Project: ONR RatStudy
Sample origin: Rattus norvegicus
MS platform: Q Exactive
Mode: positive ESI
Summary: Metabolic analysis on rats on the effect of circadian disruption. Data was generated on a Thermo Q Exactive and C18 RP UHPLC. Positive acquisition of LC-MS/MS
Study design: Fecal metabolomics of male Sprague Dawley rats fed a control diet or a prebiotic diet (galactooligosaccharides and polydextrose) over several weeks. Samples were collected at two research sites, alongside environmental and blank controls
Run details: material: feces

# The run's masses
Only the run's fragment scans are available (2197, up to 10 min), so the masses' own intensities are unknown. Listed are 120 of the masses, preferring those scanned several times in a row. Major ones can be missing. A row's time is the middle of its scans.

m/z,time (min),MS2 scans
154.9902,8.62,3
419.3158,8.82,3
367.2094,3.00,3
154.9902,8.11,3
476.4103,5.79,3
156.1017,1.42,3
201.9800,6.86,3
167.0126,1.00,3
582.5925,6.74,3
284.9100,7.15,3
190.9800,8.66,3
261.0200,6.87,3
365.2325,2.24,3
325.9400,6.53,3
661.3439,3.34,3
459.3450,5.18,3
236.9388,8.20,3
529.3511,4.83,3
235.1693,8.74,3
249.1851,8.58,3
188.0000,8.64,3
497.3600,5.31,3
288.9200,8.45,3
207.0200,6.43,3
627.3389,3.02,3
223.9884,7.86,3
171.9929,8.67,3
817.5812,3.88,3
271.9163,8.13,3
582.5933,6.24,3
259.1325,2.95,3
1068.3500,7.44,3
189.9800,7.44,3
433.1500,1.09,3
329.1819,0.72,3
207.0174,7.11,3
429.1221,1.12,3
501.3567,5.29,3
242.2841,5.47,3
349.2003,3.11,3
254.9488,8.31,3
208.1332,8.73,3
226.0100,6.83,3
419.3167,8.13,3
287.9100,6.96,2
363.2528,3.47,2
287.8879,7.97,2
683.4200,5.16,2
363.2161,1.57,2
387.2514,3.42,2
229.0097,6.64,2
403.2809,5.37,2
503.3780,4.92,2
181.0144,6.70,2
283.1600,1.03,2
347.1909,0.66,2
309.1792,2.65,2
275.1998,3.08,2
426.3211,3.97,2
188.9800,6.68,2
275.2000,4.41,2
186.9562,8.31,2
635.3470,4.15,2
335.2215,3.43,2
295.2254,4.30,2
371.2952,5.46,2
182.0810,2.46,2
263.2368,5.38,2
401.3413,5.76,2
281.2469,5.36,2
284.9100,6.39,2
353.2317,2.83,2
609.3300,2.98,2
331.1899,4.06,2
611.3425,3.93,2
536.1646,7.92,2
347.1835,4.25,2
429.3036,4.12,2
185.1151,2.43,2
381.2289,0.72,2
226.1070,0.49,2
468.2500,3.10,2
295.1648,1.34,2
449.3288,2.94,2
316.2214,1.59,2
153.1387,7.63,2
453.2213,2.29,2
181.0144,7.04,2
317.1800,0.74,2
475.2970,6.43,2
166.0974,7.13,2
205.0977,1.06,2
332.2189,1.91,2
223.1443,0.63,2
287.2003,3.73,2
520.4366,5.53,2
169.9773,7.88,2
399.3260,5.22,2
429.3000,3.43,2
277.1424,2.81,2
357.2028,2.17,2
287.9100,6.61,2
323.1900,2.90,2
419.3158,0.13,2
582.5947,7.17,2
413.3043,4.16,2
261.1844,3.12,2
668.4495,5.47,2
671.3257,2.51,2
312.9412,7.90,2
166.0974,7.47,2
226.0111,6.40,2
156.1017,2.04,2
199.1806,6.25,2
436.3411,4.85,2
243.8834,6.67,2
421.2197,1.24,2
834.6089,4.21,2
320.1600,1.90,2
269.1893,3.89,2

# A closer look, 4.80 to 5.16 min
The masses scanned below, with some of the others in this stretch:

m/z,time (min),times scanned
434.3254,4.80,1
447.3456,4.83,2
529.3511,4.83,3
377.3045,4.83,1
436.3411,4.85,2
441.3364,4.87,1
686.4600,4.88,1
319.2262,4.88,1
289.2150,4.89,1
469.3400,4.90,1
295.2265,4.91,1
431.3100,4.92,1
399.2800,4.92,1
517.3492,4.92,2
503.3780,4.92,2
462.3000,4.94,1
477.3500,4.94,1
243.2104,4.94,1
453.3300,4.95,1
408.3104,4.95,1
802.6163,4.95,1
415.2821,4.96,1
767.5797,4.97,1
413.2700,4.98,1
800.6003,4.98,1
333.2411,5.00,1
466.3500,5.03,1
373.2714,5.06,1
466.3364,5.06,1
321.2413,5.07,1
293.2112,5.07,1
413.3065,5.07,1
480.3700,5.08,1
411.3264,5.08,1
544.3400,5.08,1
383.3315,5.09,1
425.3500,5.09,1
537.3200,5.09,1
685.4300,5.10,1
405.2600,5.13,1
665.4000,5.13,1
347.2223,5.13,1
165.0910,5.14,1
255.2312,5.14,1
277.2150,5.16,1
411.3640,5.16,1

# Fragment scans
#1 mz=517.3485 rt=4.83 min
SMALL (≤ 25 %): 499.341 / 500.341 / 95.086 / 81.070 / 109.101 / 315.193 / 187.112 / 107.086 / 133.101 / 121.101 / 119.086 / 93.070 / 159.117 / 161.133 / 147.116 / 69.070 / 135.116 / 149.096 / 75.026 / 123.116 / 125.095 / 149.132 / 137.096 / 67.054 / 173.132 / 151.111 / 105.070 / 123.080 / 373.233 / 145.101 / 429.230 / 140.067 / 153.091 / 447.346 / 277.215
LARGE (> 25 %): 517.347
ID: Ion formula probably C29H50NaO6+.
Peak assignments: m/z 67.054 C5H7+ | m/z 69.070 C5H9+ | m/z 81.070 C6H9+ | m/z 93.070 C7H9+ | m/z 95.086 C7H11+ | m/z 105.070 C8H9+ | m/z 107.086 C8H11+ | m/z 109.101 C8H13+ | m/z 119.086 C9H11+ | m/z 123.080 C8H11O+ | m/z 123.116 C9H15+ | m/z 125.095 C8H13O+ | m/z 135.116 C10H15+ | m/z 137.096 C9H13O+ | m/z 145.101 C11H13+ | m/z 147.116 C11H15+ | m/z 149.096 C10H13O+ | m/z 149.132 C11H17+ | m/z 151.111 C10H15O+ | m/z 153.091 C9H13O2+ | m/z 159.117 C12H15+ | m/z 161.133 C12H17+ | m/z 173.132 C13H17+ | m/z 187.112 C13H15O+ | m/z 315.193 C18H28NaO3+ | m/z 373.233 C21H34NaO4+ | m/z 499.341 C29H48NaO5+ loss of H2O | m/z 517.347 precursor

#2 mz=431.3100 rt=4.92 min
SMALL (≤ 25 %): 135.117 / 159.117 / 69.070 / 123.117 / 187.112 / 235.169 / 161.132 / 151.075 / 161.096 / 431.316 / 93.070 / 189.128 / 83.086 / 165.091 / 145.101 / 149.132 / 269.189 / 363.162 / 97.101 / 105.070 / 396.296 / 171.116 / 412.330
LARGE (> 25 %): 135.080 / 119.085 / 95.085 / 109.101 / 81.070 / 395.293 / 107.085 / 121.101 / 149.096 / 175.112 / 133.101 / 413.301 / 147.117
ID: Ion formula probably C22H43N2O6+. This spectrum alone may not be enough to confirm it.
Peak assignments: m/z 69.070 C5H9+ | m/z 81.070 C6H9+ | m/z 83.086 C6H11+ | m/z 93.070 C7H9+ | m/z 95.085 C7H11+ | m/z 97.101 C7H13+ | m/z 105.070 C8H9+ | m/z 107.085 C8H11+ | m/z 109.101 C8H13+ | m/z 119.085 C9H11+ | m/z 123.117 C9H15+ | m/z 135.080 C9H11O+ | m/z 135.117 C10H15+ | m/z 145.101 C11H13+ | m/z 147.117 C11H15+ | m/z 149.096 C10H13O+ | m/z 149.132 C11H17+ | m/z 151.075 C9H11O2+ | m/z 159.117 C12H15+ | m/z 161.096 C11H13O+ | m/z 161.132 C12H17+ | m/z 165.091 C10H13O2+ | m/z 171.116 C13H15+ | m/z 175.112 C12H15O+ | m/z 187.112 C13H15O+ | m/z 189.128 C13H17O+ | m/z 235.169 C15H23O2+ | m/z 269.189 C19H25O+ | m/z 413.301 C22H41N2O5+ loss of H2O | m/z 431.316 precursor
Chance of each structure for C22H42N2O6 [M+H]+: N-3-hydroxy-13-methyl-hexadecanoyl glycyl-serine, CC(C)CCCCCCCCCCCC(O)CC(=O)NCC(=O)NC(CO)C(=O)O: 0.06 | CCCCCCCCCCCCCCC(O)CC(=O)NCC(=O)NC(CO)C(=O)O (in silico): 0.04 | something else: 0.90

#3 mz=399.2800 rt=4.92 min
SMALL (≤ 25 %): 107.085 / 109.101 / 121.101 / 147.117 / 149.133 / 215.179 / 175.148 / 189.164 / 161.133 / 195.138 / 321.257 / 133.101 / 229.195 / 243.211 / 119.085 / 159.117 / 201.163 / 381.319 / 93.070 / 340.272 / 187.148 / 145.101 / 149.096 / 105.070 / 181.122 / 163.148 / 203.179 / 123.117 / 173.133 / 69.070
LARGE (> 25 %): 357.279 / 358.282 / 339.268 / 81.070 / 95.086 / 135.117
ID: By mass alone: 173.133 C13H17+, 163.148 C12H19+, 161.133 C12H17+, 159.117 C12H15+, 149.133 C11H17+, 149.096 C10H13O+, 147.117 C11H15+, 145.101 C11H13+, 135.117 C10H15+, 123.117 C9H15+, 119.085 C9H11+, 109.101 C8H13+, 107.085 C8H11+, 105.070 C8H9+, 95.086 C7H11+, 93.070 C7H9+, 81.070 C6H9+, 69.070 C5H9+. Formula: undetermined. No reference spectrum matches.

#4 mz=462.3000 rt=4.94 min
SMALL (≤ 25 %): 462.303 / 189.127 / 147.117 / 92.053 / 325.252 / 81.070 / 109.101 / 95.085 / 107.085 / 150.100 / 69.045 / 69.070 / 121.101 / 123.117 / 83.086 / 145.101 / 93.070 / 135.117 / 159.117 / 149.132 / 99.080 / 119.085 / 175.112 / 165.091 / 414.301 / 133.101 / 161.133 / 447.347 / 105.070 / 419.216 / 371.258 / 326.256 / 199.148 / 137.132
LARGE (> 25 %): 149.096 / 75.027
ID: Ion formula probably C27H44NO3S+. This scan alone may not settle the call.
Peak assignments: m/z 69.070 C5H9+ | m/z 75.027 C3H7S+ | m/z 81.070 C6H9+ | m/z 83.086 C6H11+ | m/z 92.053 C3H10NS+ | m/z 95.085 C7H11+ | m/z 107.085 C8H11+ | m/z 109.101 C8H13+ | m/z 123.117 C9H15+ | m/z 145.101 C11H13+ | m/z 147.117 C11H15+ | m/z 149.096 C10H13O+ | m/z 189.127 C13H17O+ | m/z 325.252 C23H33O+ | m/z 462.303 precursor

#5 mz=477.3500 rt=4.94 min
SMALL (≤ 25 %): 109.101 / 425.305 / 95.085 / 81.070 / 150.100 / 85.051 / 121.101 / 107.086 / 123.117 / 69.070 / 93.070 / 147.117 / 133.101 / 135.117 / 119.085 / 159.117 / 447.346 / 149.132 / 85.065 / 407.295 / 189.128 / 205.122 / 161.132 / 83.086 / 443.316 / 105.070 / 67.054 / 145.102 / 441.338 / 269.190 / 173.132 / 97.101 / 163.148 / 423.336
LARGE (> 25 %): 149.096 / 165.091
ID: By mass alone: 161.132 C12H17+, 159.117 C12H15+, 149.132 C11H17+, 147.117 C11H15+, 135.117 C10H15+, 123.117 C9H15+, 119.085 C9H11+, 109.101 C8H13+, 107.086 C8H11+, 95.085 C7H11+, 93.070 C7H9+, 81.070 C6H9+, 69.070 C5H9+. Formula: undetermined. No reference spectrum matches.

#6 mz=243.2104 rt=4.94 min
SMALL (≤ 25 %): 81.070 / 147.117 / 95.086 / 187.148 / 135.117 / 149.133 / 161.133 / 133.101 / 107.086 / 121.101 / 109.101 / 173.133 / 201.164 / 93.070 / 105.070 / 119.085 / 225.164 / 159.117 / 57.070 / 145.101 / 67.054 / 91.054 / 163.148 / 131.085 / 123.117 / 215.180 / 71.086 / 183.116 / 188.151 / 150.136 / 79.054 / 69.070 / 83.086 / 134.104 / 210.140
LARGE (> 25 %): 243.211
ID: The ion is C18H27+.
Peak assignments: m/z 57.070 C4H9+ | m/z 67.054 C5H7+ | m/z 69.070 C5H9+ | m/z 71.086 C5H11+ | m/z 79.054 C6H7+ | m/z 81.070 C6H9+ | m/z 83.086 C6H11+ | m/z 91.054 C7H7+ | m/z 93.070 C7H9+ | m/z 95.086 C7H11+ | m/z 105.070 C8H9+ | m/z 107.086 C8H11+ | m/z 109.101 C8H13+ | m/z 119.085 C9H11+ | m/z 123.117 C9H15+ | m/z 131.085 C10H11+ | m/z 135.117 C10H15+ | m/z 145.101 C11H13+ loss of C7H14 | m/z 147.117 C11H15+ loss of C7H12 | m/z 149.133 C11H17+ loss of C7H10 | m/z 159.117 C12H15+ loss of C6H12 | m/z 161.133 C12H17+ loss of C6H10 | m/z 163.148 C12H19+ loss of C6H8 | m/z 173.133 C13H17+ loss of C5H10 | m/z 187.148 C14H19+ loss of C4H8 | m/z 201.164 C15H21+ loss of C3H6 | m/z 215.180 C16H23+ loss of C2H4 | m/z 243.211 precursor

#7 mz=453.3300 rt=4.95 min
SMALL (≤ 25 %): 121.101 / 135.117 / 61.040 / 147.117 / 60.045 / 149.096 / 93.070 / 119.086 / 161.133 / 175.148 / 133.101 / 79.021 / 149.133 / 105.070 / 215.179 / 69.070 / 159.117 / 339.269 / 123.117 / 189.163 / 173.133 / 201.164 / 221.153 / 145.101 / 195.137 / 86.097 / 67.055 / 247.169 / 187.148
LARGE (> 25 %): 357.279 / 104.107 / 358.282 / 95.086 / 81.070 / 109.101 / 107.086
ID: By mass alone: 173.133 C13H17+, 161.133 C12H17+, 159.117 C12H15+, 149.133 C11H17+, 147.117 C11H15+, 145.101 C11H13+, 135.117 C10H15+, 123.117 C9H15+, 119.086 C9H11+, 109.101 C8H13+, 107.086 C8H11+, 105.070 C8H9+, 104.107 C5H14NO+, 95.086 C7H11+, 93.070 C7H9+, 86.097 C5H12N+, 81.070 C6H9+, 69.070 C5H9+, 67.055 C5H7+, 60.045 C2H6NO+. Candidate ion formulas, none certain: C25H45N2O5+, score 0.18. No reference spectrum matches.

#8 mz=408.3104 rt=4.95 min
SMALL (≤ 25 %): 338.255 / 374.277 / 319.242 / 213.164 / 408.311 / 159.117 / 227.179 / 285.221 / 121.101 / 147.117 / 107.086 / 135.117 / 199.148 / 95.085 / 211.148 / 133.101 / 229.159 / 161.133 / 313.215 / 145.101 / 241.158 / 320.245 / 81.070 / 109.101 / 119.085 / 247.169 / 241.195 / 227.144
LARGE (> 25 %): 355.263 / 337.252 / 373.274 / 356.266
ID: The ion is C24H42NO4+. Class: Steroids and steroid derivatives.
Peak assignments: m/z 159.117 C12H15+ | m/z 213.164 C16H21+ | m/z 319.242 C24H31+ | m/z 337.252 C24H33O+ | m/z 355.263 C24H35O2+ loss of 2 H2O + NH3 | m/z 373.274 C24H37O3+ loss of H2O + NH3 | m/z 408.311 precursor

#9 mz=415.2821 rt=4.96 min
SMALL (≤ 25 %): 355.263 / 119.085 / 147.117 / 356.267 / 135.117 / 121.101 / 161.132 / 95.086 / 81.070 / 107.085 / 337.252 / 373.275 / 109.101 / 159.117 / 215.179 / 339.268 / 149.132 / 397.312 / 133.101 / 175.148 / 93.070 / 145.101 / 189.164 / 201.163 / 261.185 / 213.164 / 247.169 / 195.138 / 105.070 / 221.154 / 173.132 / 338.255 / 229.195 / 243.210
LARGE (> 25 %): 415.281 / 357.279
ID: Likely ChenoDeoxyCholic acid, CC(CCC(=O)O)C1CCC2C3C(O)CC4CC(O)CCC4(C)C3CCC12C or a close isomer (C24H40O4, [M+Na]+). Class: Steroids and steroid derivatives.
Peak assignments: m/z 81.070 C6H9+ | m/z 93.070 C7H9+ | m/z 95.086 C7H11+ | m/z 105.070 C8H9+ | m/z 107.085 C8H11+ | m/z 109.101 C8H13+ | m/z 119.085 C9H11+ | m/z 135.117 C10H15+ | m/z 145.101 C11H13+ | m/z 147.117 C11H15+ | m/z 149.132 C11H17+ | m/z 159.117 C12H15+ | m/z 161.132 C12H17+ | m/z 173.132 C13H17+ | m/z 175.148 C13H19+ | m/z 189.164 C14H21+ | m/z 195.138 C12H19O2+ | m/z 201.163 C15H21+ | m/z 213.164 C16H21+ | m/z 215.179 C16H23+ | m/z 221.154 C14H21O2+ | m/z 229.195 C17H25+ | m/z 243.210 C18H27+ | m/z 247.169 C16H23O2+ | m/z 261.185 C17H25O2+ | m/z 337.252 C24H33O+ | m/z 355.263 C24H35O2+ | m/z 357.279 C24H37O2+ | m/z 373.275 C24H37O3+ | m/z 415.281 precursor

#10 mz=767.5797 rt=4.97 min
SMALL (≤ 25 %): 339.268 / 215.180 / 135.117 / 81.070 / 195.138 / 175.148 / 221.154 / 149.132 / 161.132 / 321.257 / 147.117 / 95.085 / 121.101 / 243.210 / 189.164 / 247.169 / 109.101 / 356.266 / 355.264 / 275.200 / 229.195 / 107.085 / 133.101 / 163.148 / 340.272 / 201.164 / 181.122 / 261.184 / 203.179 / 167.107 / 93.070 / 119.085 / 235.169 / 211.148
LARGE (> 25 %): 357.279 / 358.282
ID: [M+H]+ of C48H78O7; a weak lead is CC(CCC(=O)OC1CCC2(C)C(CCC3C2CC(O)C2(C)C(C(C)CCC(=O)O)CCC32)C1)C1CCC2C3CCC4CC(O)CCC4(C)C3CC(O)C12C or something close to it. Class: Steroids and steroid derivatives.
Peak assignments: m/z 81.070 C6H9+ | m/z 95.085 C7H11+ | m/z 107.085 C8H11+ | m/z 109.101 C8H13+ | m/z 135.117 C10H15+ | m/z 147.117 C11H15+ | m/z 149.132 C11H17+ | m/z 161.132 C12H17+ | m/z 175.148 C13H19+ | m/z 189.164 C14H21+ | m/z 195.138 C12H19O2+ | m/z 215.180 C16H23+ | m/z 221.154 C14H21O2+ | m/z 229.195 C17H25+ | m/z 243.210 C18H27+ | m/z 247.169 C16H23O2+ | m/z 275.200 C18H27O2+ | m/z 321.257 C24H33+ | m/z 339.268 C24H35O+ | m/z 355.264 C24H35O2+ | m/z 357.279 C24H37O2+

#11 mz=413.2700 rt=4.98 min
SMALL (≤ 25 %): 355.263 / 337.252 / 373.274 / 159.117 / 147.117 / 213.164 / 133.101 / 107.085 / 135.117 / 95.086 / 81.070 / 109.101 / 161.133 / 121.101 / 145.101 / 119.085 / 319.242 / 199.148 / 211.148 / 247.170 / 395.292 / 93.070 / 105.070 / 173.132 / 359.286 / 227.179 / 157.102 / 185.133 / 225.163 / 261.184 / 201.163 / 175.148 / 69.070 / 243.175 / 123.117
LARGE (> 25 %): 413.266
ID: Formula only (level 4): ion C26H37O4+; adduct uncertain.
Peak assignments: m/z 69.070 C5H9+ | m/z 81.070 C6H9+ | m/z 93.070 C7H9+ | m/z 95.086 C7H11+ | m/z 105.070 C8H9+ | m/z 107.085 C8H11+ | m/z 109.101 C8H13+ | m/z 119.085 C9H11+ | m/z 123.117 C9H15+ | m/z 135.117 C10H15+ | m/z 145.101 C11H13+ | m/z 147.117 C11H15+ | m/z 157.102 C12H13+ | m/z 159.117 C12H15+ | m/z 161.133 C12H17+ | m/z 173.132 C13H17+ | m/z 175.148 C13H19+ | m/z 185.133 C14H17+ | m/z 199.148 C15H19+ | m/z 201.163 C15H21+ | m/z 211.148 C16H19+ | m/z 213.164 C16H21+ | m/z 225.163 C17H21+ | m/z 227.179 C17H23+ | m/z 243.175 C17H23O+ | m/z 247.170 C16H23O2+ | m/z 261.184 C17H25O2+ | m/z 319.242 C24H31+ loss of C2H6O4 | m/z 337.252 C24H33O+ loss of C2H4O3 | m/z 355.263 C24H35O2+ loss of C2H2O2 | m/z 413.266 precursor

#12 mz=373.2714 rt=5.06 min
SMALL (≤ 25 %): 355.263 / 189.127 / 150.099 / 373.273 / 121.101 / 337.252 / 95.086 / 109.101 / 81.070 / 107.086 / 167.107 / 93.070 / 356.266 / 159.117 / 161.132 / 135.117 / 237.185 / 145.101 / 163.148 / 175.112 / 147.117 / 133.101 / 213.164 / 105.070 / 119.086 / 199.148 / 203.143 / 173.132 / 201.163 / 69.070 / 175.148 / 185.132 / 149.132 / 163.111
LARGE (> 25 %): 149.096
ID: The ion is C24H37O3+.
Peak assignments: m/z 81.070 C6H9+ | m/z 93.070 C7H9+ | m/z 95.086 C7H11+ | m/z 107.086 C8H11+ | m/z 109.101 C8H13+ | m/z 135.117 C10H15+ | m/z 145.101 C11H13+ | m/z 147.117 C11H15+ | m/z 149.096 C10H13O+ | m/z 159.117 C12H15+ | m/z 161.132 C12H17+ | m/z 163.148 C12H19+ | m/z 167.107 C10H15O2+ | m/z 175.112 C12H15O+ | m/z 189.127 C13H17O+ | m/z 237.185 C15H25O2+ | m/z 337.252 C24H33O+ loss of 2 H2O | m/z 355.263 C24H35O2+ loss of H2O | m/z 373.273 precursor

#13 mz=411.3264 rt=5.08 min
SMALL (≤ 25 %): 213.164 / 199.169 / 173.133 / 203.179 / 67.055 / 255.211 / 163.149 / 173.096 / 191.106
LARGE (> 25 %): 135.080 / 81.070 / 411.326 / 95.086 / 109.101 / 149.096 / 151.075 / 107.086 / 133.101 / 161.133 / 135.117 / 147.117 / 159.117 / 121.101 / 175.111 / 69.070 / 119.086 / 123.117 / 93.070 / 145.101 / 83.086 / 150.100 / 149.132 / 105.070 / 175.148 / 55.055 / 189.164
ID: The ion is C28H43O2+. Class: Steroids and steroid derivatives.
Peak assignments: m/z 55.055 C4H7+ | m/z 67.055 C5H7+ | m/z 69.070 C5H9+ | m/z 81.070 C6H9+ | m/z 83.086 C6H11+ | m/z 93.070 C7H9+ | m/z 95.086 C7H11+ | m/z 105.070 C8H9+ | m/z 107.086 C8H11+ | m/z 109.101 C8H13+ | m/z 119.086 C9H11+ | m/z 123.117 C9H15+ | m/z 135.080 C9H11O+ | m/z 135.117 C10H15+ | m/z 145.101 C11H13+ | m/z 147.117 C11H15+ | m/z 149.096 C10H13O+ | m/z 149.132 C11H17+ | m/z 151.075 C9H11O2+ | m/z 159.117 C12H15+ | m/z 161.133 C12H17+ | m/z 163.149 C12H19+ | m/z 173.096 C12H13O+ | m/z 173.133 C13H17+ | m/z 175.111 C12H15O+ | m/z 175.148 C13H19+ | m/z 189.164 C14H21+ | m/z 191.106 C12H15O2+ | m/z 199.169 C12H23O2+ | m/z 203.179 C15H23+ | m/z 213.164 C16H21+ | m/z 255.211 C19H27+ | m/z 411.326 precursor

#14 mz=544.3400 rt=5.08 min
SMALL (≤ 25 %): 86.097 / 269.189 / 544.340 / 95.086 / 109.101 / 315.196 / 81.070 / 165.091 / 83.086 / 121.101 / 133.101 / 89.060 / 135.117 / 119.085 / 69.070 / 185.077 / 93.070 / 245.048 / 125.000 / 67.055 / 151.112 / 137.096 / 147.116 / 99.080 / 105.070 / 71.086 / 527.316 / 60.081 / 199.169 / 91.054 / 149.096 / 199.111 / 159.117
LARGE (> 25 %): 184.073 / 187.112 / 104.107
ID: Fragments are those of a lysophosphatidylcholine. Mass fits LPC 20:4, C28H50NO7P, as [M+H]+. Double-bond position and branching are not determined.
Peak assignments: m/z 60.081 C3H10N+ | m/z 67.055 C5H7+ | m/z 69.070 C5H9+ | m/z 71.086 C5H11+ | m/z 81.070 C6H9+ | m/z 83.086 C6H11+ | m/z 86.097 C5H12N+ | m/z 91.054 C7H7+ | m/z 93.070 C7H9+ | m/z 95.086 C7H11+ | m/z 99.080 C6H11O+ | m/z 104.107 C5H14NO+ | m/z 105.070 C8H9+ | m/z 109.101 C8H13+ | m/z 119.085 C9H11+ | m/z 125.000 C2H6O4P+ | m/z 135.117 C10H15+ | m/z 137.096 C9H13O+ | m/z 147.116 C11H15+ | m/z 149.096 C10H13O+ | m/z 151.112 C10H15O+ | m/z 159.117 C12H15+ | m/z 165.091 C10H13O2+ | m/z 184.073 C5H15NO4P+ | m/z 187.112 C13H15O+ | m/z 199.111 C14H15O+ | m/z 199.169 C12H23O2+ | m/z 269.189 C19H25O+ | m/z 544.340 precursor

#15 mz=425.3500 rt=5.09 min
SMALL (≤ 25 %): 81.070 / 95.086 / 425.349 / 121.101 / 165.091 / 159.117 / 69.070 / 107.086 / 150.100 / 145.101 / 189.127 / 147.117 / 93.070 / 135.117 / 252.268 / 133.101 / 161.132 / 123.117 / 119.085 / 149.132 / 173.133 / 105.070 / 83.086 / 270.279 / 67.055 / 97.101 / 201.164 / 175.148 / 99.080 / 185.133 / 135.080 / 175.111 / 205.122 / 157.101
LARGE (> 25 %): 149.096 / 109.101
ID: Formula C23H44N4O3 ([M+H]+), rings plus double bonds: 4. No structure assigned.
Peak assignments: m/z 67.055 C5H7+ | m/z 69.070 C5H9+ | m/z 81.070 C6H9+ | m/z 83.086 C6H11+ | m/z 93.070 C7H9+ | m/z 95.086 C7H11+ | m/z 97.101 C7H13+ | m/z 99.080 C6H11O+ | m/z 105.070 C8H9+ | m/z 107.086 C8H11+ | m/z 109.101 C8H13+ | m/z 119.085 C9H11+ | m/z 123.117 C9H15+ | m/z 135.080 C9H11O+ | m/z 135.117 C10H15+ | m/z 145.101 C11H13+ | m/z 147.117 C11H15+ | m/z 149.096 C10H13O+ | m/z 149.132 C11H17+ | m/z 159.117 C12H15+ | m/z 161.132 C12H17+ | m/z 165.091 C10H13O2+ | m/z 173.133 C13H17+ | m/z 175.148 C13H19+ | m/z 185.133 C14H17+ | m/z 189.127 C13H17O+ | m/z 201.164 C15H21+ | m/z 252.268 C17H34N+ | m/z 270.279 C17H36NO+ | m/z 425.349 precursor

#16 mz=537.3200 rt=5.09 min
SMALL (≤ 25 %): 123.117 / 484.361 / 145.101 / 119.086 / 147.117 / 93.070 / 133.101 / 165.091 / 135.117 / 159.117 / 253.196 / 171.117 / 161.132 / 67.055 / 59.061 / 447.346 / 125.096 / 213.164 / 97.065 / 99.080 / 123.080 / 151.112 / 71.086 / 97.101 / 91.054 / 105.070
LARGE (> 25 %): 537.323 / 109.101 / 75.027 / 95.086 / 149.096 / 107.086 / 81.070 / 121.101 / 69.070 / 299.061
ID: By mass alone: 171.117 C13H15+, 161.132 C12H17+, 159.117 C12H15+, 147.117 C11H15+, 145.101 C11H13+, 135.117 C10H15+, 123.117 C9H15+, 119.086 C9H11+, 109.101 C8H13+, 107.086 C8H11+, 105.070 C8H9+, 97.101 C7H13+, 95.086 C7H11+, 93.070 C7H9+, 91.054 C7H7+, 81.070 C6H9+, 71.086 C5H11+, 69.070 C5H9+, 67.055 C5H7+, 59.061 C2H7N2+. Formula: undetermined. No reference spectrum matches.

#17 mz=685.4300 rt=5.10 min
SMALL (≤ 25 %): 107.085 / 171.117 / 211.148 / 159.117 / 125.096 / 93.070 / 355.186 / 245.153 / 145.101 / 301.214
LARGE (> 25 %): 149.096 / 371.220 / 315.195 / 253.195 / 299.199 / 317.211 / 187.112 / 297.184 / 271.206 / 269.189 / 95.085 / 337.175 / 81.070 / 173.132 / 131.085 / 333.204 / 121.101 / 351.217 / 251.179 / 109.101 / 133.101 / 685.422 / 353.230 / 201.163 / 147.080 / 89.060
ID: Candidate ion formulas, none certain: C40H61O9+, score 0.51. Top candidate: [M+H]+ of C40H60O9. If C40H61O9+: assigned ions: 371.220 C23H31O4+, 351.217 C20H31O5+, 333.204 C20H29O4+, 317.211 C20H29O3+, 315.195 C20H27O3+, 299.199 C20H27O2+, 297.184 C20H25O2+, 271.206 C19H27O+, 269.189 C19H25O+, 253.195 C19H25+, 251.179 C19H23+, 245.153 C16H21O2+, 211.148 C16H19+, 201.163 C15H21+, 187.112 C13H15O+, 173.132 C13H17+, 171.117 C13H15+, 159.117 C12H15+, 149.096 C10H13O+, 147.080 C10H11O+, 145.101 C11H13+, 131.085 C10H11+, 125.096 C8H13O+, 109.101 C8H13+, 107.085 C8H11+, 95.085 C7H11+, 93.070 C7H9+, 81.070 C6H9+. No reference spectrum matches.

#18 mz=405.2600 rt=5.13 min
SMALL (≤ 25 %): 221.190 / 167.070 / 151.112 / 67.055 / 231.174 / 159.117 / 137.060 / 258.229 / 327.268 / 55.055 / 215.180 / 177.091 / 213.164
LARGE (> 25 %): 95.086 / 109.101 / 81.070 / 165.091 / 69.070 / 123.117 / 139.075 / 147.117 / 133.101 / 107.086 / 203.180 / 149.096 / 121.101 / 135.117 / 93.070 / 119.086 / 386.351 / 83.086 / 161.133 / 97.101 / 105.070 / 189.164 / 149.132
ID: By mass alone: 161.133 C12H17+, 159.117 C12H15+, 151.112 C10H15O+, 149.132 C11H17+, 149.096 C10H13O+, 147.117 C11H15+, 135.117 C10H15+, 123.117 C9H15+, 119.086 C9H11+, 109.101 C8H13+, 107.086 C8H11+, 105.070 C8H9+, 97.101 C7H13+, 95.086 C7H11+, 93.070 C7H9+, 83.086 C6H11+, 81.070 C6H9+, 69.070 C5H9+, 67.055 C5H7+, 55.055 C4H7+. Candidate ion formulas, none certain: C19H37N2O7+, score 0.14. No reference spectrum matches. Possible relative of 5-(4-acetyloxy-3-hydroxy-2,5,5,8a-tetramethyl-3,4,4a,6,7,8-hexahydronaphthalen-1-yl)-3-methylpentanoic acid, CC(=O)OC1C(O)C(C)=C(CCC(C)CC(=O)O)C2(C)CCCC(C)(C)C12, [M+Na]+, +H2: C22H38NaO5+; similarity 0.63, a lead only.

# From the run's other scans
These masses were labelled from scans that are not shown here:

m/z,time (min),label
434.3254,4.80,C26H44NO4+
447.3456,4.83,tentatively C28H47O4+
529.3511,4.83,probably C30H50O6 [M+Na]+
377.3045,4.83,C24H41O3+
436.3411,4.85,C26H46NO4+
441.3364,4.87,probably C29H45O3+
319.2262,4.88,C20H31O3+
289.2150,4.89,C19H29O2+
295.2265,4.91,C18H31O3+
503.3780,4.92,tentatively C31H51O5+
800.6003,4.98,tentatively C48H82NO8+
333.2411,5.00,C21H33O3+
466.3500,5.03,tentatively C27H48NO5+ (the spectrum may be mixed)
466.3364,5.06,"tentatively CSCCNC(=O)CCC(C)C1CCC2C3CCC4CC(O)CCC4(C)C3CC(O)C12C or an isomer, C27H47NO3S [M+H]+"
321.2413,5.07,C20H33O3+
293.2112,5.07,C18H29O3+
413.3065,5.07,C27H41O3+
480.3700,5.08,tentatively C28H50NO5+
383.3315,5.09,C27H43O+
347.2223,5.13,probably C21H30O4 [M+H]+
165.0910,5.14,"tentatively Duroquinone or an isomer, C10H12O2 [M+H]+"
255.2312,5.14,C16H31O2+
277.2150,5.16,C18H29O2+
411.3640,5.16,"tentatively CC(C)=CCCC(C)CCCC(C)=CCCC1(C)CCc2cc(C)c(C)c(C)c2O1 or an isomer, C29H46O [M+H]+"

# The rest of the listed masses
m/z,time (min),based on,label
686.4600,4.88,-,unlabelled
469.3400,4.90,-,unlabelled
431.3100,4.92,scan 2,tentatively C22H43N2O6+
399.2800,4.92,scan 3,unlabelled
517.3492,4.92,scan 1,tentatively C29H50NaO6+
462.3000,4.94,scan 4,tentatively C27H44NO3S+
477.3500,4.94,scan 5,unlabelled
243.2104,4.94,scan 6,C18H27+
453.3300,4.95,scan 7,unlabelled
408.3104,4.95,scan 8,C24H42NO4+
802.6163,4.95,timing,probably [2M+NH4]+ of the molecule that gives 415.2821 (likely ChenoDeoxyCholic acid or an isomer)
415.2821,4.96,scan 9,"likely ChenoDeoxyCholic acid or an isomer, C24H40O4 [M+Na]+"
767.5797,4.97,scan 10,"tentatively CC(CCC(=O)OC1CCC2(C)C(CCC3C2CC(O)C2(C)C(C(C)CCC(=O)O)CCC32)C1)C1CCC2C3CCC4CC(O)CCC4(C)C3CC(O)C12C or an isomer, C48H78O7 [M+H]+"
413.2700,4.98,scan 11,C26H37O4+
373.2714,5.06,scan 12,C24H37O3+
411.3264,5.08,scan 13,C28H43O2+
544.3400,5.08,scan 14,"LPC 20:4, C28H50NO7P [M+H]+"
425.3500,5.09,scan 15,probably C23H44N4O3 [M+H]+
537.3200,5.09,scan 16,unlabelled
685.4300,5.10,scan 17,unlabelled
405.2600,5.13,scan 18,unlabelled
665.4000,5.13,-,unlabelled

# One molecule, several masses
- At 4.96 min, 2 masses probably come from one molecule, likely ChenoDeoxyCholic acid or an isomer (C24H40O4): 415.2821 [M+Na]+ and 802.6163 [2M+NH4]+.